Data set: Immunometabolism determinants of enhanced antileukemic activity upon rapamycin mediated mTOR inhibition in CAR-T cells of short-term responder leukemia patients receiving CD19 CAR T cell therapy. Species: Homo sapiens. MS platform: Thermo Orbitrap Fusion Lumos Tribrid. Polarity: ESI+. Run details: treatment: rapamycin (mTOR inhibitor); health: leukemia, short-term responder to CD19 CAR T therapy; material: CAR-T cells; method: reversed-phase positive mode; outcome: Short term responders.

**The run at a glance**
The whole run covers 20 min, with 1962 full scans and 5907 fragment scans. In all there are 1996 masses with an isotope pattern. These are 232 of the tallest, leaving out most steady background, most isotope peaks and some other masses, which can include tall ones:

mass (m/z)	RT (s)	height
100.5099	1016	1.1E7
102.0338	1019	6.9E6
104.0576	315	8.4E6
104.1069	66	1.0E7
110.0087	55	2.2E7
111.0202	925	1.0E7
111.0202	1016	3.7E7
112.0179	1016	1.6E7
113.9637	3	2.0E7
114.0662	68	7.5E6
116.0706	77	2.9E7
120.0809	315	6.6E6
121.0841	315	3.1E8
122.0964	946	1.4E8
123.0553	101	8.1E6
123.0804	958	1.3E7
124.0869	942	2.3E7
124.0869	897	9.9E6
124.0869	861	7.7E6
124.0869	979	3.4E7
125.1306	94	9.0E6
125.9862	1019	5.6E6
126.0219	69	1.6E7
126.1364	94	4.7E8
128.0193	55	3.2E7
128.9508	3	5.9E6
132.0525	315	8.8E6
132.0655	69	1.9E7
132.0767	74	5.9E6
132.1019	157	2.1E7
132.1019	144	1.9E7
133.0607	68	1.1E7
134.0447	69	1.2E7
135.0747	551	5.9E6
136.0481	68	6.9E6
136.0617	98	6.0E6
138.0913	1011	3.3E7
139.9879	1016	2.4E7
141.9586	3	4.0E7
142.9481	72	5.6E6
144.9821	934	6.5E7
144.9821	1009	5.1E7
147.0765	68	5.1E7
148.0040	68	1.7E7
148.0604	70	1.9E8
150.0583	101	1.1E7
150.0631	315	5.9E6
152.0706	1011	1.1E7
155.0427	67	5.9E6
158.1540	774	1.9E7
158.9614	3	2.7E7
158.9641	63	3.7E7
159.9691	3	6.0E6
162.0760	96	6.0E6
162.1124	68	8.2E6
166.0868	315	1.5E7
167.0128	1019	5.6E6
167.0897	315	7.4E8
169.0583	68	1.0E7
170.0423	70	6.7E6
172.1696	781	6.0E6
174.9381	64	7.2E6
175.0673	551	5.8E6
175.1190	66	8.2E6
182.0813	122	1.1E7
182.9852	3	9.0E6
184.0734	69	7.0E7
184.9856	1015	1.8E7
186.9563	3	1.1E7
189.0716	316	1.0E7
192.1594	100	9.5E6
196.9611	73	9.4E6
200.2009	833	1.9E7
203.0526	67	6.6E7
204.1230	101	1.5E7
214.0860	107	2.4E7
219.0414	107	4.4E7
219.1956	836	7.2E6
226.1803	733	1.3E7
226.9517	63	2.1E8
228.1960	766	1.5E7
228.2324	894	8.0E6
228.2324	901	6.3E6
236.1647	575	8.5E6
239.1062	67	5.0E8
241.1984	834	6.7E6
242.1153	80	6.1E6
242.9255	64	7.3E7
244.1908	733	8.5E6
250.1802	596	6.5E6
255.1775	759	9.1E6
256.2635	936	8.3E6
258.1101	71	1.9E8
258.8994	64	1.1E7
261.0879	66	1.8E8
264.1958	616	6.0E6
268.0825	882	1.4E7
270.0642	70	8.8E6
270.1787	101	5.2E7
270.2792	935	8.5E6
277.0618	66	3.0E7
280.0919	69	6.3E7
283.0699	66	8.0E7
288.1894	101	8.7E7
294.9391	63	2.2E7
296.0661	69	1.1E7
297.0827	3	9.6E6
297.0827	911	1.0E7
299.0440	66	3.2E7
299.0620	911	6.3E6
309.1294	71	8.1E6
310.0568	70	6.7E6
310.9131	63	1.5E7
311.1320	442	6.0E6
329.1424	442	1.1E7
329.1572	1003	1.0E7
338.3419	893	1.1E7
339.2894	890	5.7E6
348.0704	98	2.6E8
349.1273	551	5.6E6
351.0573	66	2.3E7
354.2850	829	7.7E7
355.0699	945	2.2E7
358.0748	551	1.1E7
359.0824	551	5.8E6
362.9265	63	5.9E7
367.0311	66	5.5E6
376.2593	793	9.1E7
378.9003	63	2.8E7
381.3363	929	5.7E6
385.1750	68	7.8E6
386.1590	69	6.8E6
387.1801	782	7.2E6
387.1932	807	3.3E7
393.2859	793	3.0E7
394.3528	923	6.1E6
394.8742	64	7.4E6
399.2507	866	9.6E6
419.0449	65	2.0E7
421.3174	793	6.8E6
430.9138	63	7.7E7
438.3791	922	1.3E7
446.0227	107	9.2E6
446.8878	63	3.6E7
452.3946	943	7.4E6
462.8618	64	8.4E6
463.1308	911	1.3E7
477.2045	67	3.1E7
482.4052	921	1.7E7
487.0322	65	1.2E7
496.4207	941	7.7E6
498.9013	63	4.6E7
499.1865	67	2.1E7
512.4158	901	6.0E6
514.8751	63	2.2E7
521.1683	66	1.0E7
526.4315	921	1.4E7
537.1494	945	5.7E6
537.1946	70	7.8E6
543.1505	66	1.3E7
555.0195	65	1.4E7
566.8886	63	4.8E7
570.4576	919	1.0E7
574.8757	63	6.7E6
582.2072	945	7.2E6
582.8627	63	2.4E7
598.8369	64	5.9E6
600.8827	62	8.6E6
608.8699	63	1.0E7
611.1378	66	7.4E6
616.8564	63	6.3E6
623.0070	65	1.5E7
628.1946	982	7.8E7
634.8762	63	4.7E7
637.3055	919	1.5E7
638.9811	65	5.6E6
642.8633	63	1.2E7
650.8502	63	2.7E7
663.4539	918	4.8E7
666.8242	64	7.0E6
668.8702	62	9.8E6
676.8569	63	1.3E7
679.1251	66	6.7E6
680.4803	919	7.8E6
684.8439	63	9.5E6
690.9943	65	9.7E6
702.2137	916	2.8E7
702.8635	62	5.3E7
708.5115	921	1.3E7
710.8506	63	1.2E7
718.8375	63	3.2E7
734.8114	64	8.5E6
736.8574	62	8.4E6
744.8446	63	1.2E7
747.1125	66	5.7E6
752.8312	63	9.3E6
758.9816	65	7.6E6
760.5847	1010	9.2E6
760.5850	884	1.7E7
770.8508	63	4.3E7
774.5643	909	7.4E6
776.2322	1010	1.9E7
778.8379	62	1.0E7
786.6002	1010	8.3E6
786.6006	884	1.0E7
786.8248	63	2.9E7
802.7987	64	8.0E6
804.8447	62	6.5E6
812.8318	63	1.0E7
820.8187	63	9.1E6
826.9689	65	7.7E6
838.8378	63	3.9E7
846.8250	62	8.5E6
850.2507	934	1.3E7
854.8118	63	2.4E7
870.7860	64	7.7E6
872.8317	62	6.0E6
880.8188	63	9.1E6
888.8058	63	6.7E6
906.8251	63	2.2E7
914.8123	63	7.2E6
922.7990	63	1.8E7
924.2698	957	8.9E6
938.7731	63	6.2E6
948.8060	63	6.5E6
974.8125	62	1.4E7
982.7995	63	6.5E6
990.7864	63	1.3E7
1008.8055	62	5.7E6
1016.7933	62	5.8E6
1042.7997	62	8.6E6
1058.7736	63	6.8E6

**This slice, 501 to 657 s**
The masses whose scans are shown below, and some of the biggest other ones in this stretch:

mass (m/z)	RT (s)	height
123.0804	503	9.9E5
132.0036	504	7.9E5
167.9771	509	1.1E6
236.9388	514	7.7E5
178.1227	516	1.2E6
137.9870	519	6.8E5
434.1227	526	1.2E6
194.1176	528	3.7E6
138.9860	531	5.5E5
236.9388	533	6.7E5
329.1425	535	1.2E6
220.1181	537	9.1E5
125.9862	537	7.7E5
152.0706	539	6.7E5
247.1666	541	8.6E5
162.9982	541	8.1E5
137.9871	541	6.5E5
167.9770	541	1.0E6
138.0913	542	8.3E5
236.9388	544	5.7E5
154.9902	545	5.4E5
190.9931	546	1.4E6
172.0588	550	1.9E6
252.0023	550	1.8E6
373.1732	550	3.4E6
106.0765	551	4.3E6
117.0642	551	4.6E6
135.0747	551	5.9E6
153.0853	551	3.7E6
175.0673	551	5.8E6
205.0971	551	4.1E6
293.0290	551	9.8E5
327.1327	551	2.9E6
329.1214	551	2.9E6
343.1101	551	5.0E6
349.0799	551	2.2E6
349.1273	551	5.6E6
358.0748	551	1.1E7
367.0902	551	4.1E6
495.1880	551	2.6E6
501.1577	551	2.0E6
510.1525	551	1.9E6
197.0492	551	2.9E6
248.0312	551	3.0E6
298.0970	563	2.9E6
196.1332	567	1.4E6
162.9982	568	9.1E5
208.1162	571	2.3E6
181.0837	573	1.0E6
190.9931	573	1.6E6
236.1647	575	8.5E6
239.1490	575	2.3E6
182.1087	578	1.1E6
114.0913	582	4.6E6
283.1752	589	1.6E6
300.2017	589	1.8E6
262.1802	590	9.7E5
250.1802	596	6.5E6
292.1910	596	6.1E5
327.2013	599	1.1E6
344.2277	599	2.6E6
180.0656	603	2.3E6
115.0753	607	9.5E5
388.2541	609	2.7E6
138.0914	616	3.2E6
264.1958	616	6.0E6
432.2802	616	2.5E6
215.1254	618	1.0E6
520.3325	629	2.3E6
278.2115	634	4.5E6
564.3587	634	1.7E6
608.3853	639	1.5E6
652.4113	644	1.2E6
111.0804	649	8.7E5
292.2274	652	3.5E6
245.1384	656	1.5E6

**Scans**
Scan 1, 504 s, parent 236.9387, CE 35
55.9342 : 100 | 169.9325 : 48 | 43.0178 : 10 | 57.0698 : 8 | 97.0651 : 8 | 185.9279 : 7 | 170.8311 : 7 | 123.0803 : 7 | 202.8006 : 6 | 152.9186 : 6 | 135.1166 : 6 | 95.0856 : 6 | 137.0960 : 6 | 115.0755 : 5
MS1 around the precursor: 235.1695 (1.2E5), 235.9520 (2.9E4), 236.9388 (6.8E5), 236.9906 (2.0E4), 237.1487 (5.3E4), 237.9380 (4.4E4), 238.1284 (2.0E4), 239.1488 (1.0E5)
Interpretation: Likely inorganic or metal-containing ion.

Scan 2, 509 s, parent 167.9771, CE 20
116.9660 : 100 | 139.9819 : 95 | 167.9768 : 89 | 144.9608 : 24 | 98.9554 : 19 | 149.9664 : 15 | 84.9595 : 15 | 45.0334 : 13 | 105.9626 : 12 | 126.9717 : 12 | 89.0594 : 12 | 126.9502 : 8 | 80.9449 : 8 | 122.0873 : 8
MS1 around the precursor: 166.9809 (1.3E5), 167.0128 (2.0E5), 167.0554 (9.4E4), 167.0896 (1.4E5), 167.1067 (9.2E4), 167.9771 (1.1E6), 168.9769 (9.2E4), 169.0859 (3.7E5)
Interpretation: Likely inorganic or metal-containing ion.

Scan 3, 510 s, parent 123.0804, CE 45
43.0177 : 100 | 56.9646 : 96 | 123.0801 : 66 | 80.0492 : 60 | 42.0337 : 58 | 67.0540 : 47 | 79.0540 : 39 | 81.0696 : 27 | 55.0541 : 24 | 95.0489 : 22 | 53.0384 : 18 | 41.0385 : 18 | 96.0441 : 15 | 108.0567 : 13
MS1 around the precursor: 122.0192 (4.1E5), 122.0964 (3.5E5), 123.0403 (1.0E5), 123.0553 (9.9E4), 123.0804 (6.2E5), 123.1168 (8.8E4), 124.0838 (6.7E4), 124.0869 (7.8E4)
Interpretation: Likely formula C8H10O ([M+H]+, ion C8H11O+).
Peak formulas, by exact mass:
41.0385 = C3H5+ (loss of C5H6O)
43.0177 = C2H3O+ (loss of C6H8)
53.0384 = C4H5+ (loss of C4H6O)
55.0541 = C4H7+ (loss of C4H4O)
67.0540 = C5H7+ (loss of C3H4O)
79.0540 = C6H7+ (loss of C2H4O)
81.0696 = C6H9+ (loss of C2H2O)
95.0489 = C6H7O+ (loss of C2H4)
108.0567 = C7H8O+•
123.0801 = C8H11O+ precursor

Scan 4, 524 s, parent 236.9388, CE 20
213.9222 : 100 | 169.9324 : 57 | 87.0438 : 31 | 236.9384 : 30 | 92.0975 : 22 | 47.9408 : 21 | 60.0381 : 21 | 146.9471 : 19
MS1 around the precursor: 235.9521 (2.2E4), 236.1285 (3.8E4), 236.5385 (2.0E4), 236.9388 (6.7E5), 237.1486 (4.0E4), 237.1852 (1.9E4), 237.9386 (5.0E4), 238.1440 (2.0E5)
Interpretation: Likely inorganic or metal-containing ion.

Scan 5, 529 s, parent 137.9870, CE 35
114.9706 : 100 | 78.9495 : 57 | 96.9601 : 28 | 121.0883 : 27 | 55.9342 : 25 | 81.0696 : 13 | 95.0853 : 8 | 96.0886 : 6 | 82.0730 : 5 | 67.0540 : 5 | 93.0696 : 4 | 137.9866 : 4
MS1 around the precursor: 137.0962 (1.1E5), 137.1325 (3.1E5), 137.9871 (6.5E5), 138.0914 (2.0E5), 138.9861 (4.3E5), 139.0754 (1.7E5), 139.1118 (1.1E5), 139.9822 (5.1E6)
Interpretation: No confident match or formula.

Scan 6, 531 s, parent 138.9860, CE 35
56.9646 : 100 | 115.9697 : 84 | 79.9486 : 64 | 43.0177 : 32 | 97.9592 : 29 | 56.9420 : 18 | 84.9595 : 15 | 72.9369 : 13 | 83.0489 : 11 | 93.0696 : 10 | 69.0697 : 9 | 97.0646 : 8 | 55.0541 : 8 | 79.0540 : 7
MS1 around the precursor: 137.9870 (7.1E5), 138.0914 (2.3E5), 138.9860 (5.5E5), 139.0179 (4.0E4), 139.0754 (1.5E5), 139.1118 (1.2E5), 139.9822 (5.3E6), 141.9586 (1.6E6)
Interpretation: Likely inorganic or metal-containing ion. This scan alone may not settle the call.

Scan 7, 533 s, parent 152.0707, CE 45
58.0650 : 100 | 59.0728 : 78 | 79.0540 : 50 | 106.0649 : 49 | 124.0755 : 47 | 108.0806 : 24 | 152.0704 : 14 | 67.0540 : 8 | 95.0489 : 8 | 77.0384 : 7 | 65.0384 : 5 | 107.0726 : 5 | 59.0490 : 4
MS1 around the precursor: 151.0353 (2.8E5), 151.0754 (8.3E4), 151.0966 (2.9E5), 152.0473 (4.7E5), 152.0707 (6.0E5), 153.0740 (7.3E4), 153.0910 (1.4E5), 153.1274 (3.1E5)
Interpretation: The ion is C8H10NO2+. The spectrum may be mixed.

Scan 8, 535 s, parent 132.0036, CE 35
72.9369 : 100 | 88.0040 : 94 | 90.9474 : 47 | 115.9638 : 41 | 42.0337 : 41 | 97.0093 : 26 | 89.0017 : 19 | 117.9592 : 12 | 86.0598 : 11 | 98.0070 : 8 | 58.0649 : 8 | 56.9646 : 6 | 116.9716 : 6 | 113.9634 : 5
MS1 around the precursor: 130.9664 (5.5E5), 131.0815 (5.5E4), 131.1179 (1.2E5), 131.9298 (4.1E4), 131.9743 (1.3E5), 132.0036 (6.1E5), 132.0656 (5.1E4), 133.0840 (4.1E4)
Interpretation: No annotation.

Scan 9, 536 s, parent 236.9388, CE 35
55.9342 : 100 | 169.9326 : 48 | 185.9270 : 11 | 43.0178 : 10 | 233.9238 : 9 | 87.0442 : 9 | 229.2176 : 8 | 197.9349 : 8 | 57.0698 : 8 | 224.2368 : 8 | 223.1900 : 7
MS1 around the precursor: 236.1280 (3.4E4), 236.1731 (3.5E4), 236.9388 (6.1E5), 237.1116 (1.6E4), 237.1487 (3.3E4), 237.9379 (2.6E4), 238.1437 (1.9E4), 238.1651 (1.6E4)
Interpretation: Likely inorganic or metal-containing ion.

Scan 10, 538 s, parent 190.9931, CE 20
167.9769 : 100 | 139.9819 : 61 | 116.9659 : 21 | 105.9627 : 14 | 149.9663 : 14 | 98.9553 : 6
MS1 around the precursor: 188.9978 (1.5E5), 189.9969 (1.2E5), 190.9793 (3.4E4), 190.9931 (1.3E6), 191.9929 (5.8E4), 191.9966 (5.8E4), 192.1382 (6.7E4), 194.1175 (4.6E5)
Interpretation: Likely inorganic or metal-containing ion.

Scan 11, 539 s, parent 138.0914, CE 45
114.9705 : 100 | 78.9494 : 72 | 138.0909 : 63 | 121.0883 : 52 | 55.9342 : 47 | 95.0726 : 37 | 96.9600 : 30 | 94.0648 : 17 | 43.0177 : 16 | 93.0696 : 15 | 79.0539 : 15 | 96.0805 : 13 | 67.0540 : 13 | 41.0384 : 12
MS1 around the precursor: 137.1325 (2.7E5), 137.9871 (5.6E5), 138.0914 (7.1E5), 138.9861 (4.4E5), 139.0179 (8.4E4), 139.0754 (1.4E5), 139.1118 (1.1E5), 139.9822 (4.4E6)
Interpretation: The ion is C8H12NO+.

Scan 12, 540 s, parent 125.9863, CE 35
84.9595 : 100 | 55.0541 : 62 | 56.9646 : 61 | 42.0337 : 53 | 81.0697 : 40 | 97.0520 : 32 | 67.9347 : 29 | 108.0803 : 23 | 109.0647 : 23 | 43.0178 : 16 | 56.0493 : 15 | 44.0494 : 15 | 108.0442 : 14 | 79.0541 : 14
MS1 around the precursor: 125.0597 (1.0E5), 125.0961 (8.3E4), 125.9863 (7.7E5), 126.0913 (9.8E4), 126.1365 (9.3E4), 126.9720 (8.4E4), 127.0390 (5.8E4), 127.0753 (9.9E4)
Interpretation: Likely inorganic or metal-containing ion. This scan alone may not settle the call.

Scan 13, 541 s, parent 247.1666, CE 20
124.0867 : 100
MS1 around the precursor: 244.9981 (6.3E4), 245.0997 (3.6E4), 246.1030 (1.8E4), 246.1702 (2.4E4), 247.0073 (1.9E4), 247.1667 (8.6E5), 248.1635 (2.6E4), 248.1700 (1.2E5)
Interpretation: The ion is C12H19N6+. This scan alone may not settle the call.
Peak formulas, by exact mass:
124.0867 = C6H10N3+

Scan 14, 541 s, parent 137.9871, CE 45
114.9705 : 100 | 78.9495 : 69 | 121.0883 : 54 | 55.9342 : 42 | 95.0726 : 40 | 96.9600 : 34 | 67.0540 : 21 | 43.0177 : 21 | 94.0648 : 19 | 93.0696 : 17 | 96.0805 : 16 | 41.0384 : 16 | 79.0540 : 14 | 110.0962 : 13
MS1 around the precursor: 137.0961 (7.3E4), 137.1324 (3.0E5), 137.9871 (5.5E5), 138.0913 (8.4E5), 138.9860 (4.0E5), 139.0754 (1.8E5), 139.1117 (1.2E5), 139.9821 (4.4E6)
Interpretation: Fragments with one fitting formula: 43.0177 C2H3O+. The spectrum may be mixed.

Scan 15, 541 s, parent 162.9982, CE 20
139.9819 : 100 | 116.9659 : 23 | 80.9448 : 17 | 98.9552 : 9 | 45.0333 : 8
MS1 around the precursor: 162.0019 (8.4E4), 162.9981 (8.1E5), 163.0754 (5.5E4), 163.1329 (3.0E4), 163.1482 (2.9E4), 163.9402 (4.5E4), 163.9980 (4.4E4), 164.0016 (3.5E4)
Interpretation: Likely inorganic or metal-containing ion.

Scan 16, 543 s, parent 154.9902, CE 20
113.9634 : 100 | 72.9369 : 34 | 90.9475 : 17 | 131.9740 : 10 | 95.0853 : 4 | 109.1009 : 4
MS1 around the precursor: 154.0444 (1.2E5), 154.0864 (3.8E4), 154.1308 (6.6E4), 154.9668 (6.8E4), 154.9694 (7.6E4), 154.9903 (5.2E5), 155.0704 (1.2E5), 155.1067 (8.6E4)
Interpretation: Likely inorganic or metal-containing ion.

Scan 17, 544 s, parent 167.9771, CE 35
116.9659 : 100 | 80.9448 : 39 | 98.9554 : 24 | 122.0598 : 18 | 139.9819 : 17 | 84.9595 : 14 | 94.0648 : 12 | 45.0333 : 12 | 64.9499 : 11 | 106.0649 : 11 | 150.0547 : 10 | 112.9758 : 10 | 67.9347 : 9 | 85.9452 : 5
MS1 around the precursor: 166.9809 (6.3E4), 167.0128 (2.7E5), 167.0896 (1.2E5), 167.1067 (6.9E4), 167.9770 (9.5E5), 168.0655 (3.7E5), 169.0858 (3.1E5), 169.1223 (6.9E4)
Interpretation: Likely inorganic or metal-containing ion.

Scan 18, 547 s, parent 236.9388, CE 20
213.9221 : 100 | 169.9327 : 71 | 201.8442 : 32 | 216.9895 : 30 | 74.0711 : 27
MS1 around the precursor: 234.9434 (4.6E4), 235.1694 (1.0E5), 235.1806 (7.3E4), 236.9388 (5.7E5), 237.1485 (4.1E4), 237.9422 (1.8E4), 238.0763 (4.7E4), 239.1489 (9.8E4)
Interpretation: Likely inorganic or metal-containing ion.

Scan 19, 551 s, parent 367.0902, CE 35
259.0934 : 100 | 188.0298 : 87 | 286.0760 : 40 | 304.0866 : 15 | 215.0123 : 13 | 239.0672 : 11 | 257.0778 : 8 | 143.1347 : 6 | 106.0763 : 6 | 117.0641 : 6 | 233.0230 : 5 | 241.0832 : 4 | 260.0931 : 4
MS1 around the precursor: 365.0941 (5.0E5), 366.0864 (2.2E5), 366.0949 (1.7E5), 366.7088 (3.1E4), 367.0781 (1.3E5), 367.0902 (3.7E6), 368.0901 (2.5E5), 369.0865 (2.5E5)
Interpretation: Ranked ion formulas (unconfirmed): C17H14F3N2O4+ 0.12.

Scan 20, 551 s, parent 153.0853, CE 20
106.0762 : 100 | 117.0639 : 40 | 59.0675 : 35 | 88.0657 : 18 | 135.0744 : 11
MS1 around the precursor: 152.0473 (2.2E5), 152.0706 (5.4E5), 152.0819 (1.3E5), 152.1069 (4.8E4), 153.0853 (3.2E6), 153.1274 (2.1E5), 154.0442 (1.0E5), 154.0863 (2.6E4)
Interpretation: Precursor loses H2O to 135.0744, 2 H2O to 117.0639.

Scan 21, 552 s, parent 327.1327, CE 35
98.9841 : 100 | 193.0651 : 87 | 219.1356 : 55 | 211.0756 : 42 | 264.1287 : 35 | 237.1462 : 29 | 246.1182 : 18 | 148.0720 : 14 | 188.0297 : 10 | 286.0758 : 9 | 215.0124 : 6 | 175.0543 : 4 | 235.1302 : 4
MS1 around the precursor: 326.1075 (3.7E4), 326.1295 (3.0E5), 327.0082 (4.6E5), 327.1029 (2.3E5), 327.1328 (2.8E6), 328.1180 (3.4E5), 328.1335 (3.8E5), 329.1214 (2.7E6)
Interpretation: Likely calcium adduct ion: CaC18H25NS+.

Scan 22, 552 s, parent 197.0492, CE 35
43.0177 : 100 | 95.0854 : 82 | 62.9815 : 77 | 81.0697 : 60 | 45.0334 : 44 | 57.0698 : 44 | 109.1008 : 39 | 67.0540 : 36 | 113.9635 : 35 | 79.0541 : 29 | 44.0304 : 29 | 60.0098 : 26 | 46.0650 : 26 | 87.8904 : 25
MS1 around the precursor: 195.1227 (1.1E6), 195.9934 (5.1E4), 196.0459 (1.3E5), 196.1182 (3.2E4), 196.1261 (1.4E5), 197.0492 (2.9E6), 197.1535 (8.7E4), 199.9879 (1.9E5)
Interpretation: Fragments with one fitting formula: 81.0697 C6H9+, 79.0541 C6H7+, 67.0540 C5H7+, 57.0698 C4H9+, 45.0334 C2H5O+, 43.0177 C2H3O+.

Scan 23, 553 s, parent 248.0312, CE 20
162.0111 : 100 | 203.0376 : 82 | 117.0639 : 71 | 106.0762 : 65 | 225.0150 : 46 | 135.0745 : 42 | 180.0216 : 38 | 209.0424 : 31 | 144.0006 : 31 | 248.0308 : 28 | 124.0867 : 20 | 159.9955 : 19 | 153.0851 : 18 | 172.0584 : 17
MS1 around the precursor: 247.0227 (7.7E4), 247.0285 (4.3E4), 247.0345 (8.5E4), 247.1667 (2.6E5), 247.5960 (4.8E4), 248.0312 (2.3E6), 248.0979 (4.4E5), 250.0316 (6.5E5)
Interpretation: No annotation.

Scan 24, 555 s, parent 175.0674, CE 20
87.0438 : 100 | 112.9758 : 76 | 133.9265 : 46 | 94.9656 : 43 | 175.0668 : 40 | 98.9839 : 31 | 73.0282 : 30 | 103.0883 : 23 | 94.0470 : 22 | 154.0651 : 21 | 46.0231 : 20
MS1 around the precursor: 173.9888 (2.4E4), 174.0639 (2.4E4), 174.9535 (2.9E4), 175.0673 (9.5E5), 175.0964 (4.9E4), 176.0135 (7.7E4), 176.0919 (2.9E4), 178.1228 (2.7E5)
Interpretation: No confident match or formula.

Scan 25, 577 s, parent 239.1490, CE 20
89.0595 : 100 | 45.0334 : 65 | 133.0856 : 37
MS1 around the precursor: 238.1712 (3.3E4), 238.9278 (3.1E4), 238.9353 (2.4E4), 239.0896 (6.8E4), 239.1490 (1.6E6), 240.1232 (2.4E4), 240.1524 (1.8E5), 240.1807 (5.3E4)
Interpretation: [M+H]+ of C10H22O6; best candidate, uncertain: pentaethylene glycol, OCCOCCOCCOCCOCCO.
Ranked candidates for C10H22O6 [M+H]+:
pentaethylene glycol, OCCOCCOCCOCCOCCO 65%
something else 35%
Peak formulas, by exact mass:
45.0334 = C2H5O+
89.0595 = C4H9O2+
133.0856 = C6H13O3+

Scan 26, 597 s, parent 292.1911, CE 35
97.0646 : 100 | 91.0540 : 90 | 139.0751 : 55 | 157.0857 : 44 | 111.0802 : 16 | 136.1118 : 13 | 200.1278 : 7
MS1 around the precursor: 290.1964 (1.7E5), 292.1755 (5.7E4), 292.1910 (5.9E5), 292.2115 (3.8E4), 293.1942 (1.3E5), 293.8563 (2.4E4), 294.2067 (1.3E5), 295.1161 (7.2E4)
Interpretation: Best ion formula, uncertain: C17H26NO3+.
Peak formulas, by exact mass:
91.0540 = C7H7+
97.0646 = C6H9O+
111.0802 = C7H11O+
136.1118 = C9H14N+
139.0751 = C8H11O2+
157.0857 = C8H13O3+
200.1278 = C10H18NO3+ (loss of C7H8)

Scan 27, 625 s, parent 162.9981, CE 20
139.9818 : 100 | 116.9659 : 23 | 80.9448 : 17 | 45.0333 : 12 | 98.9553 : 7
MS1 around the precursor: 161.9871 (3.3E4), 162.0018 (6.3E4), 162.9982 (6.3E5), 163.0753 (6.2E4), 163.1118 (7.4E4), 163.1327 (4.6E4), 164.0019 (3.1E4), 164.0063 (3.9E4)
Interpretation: Likely inorganic or metal-containing ion.

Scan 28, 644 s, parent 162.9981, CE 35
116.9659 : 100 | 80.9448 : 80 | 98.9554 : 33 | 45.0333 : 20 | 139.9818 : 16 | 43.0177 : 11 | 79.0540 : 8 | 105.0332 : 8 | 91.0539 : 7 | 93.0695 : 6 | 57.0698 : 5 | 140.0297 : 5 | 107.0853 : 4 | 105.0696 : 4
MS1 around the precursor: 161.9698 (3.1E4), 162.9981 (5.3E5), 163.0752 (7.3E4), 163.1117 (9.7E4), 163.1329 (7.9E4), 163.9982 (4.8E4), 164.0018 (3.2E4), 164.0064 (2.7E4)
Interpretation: Likely inorganic or metal-containing ion.

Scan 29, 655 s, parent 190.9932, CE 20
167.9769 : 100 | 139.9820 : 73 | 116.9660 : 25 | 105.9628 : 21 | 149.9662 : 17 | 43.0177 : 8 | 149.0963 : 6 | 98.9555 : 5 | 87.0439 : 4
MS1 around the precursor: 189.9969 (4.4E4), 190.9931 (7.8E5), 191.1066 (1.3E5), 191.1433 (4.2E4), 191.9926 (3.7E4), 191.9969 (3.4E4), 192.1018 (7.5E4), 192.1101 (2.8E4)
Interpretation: Likely inorganic or metal-containing ion.

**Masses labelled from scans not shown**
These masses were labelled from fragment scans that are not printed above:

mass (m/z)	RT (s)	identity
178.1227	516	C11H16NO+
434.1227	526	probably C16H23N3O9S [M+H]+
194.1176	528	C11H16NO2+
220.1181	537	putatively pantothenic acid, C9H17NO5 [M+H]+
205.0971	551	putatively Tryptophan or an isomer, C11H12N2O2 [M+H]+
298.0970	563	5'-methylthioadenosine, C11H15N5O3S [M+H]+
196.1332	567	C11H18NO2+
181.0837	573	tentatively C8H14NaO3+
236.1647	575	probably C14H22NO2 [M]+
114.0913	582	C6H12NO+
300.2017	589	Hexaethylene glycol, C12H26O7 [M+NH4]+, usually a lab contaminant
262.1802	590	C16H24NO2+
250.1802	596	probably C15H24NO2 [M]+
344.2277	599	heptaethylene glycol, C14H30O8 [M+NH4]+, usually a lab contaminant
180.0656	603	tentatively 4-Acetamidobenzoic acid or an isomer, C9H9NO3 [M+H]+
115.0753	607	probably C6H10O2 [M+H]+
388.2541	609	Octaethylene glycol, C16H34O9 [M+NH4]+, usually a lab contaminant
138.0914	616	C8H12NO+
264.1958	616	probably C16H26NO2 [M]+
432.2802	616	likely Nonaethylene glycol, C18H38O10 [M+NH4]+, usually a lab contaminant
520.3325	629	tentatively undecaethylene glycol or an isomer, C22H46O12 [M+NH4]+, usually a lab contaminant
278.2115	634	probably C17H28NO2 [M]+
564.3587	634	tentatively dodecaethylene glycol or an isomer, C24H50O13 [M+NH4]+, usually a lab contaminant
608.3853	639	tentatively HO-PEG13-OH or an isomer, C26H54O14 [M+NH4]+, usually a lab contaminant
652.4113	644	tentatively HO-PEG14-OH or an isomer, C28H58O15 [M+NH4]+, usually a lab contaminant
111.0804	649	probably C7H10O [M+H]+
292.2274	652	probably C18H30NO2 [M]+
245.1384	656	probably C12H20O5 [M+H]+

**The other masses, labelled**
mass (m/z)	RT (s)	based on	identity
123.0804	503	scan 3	probably C8H10O [M+H]+
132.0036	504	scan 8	unknown
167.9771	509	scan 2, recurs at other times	probably an inorganic or metal-containing ion (perhaps background, or a peak's tail)
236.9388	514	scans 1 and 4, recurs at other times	probably an inorganic or metal-containing ion (perhaps background, or a peak's tail)
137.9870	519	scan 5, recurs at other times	unknown (perhaps background, or a peak's tail)
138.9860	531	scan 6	probably an inorganic or metal-containing ion
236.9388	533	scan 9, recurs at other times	probably an inorganic or metal-containing ion (perhaps background, or a peak's tail)
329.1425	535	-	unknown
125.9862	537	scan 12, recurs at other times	probably an inorganic or metal-containing ion (perhaps background, or a peak's tail)
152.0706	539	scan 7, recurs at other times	probably C8H10NO2+ (the spectrum may be mixed) (perhaps background, or a peak's tail)
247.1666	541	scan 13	probably C12H19N6+
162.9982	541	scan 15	probably an inorganic or metal-containing ion
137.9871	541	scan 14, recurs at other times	unknown (perhaps background, or a peak's tail)
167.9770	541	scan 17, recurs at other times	probably an inorganic or metal-containing ion (perhaps background, or a peak's tail)
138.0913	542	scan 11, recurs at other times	probably C8H12NO+ (perhaps background, or a peak's tail)
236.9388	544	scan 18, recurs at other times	probably an inorganic or metal-containing ion (perhaps background, or a peak's tail)
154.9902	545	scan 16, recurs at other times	probably an inorganic or metal-containing ion (perhaps background, or a peak's tail)
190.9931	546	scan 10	probably an inorganic or metal-containing ion
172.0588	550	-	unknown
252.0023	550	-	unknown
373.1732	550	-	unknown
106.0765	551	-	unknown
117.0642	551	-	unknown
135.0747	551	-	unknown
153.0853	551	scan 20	unknown
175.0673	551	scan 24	unknown
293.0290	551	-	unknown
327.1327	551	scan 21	probably a calcium adduct ion
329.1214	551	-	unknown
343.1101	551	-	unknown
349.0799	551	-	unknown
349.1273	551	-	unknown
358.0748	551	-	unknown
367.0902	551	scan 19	unknown
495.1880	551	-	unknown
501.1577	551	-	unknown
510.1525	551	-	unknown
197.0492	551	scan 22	unknown
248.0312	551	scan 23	unknown
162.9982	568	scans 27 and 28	probably an inorganic or metal-containing ion
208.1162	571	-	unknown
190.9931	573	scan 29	probably an inorganic or metal-containing ion
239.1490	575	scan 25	tentatively pentaethylene glycol, C10H22O6 [M+H]+, usually a lab contaminant
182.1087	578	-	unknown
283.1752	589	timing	probably [M+H]+ of the molecule that gives 300.2017 (Hexaethylene glycol), usually a lab contaminant
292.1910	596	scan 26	tentatively C17H26NO3+
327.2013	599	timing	probably [M+H]+ of the molecule that gives 344.2277 (heptaethylene glycol), usually a lab contaminant
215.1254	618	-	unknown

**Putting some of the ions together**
- At 589 s, 2 masses probably come from one molecule, Hexaethylene glycol (C12H26O7), usually a lab contaminant: 300.2017 [M+NH4]+ and 283.1752 [M+H]+.
- At 599 s, 2 masses probably come from one molecule, heptaethylene glycol (C14H30O8), usually a lab contaminant: 344.2277 [M+NH4]+ and 327.2013 [M+H]+.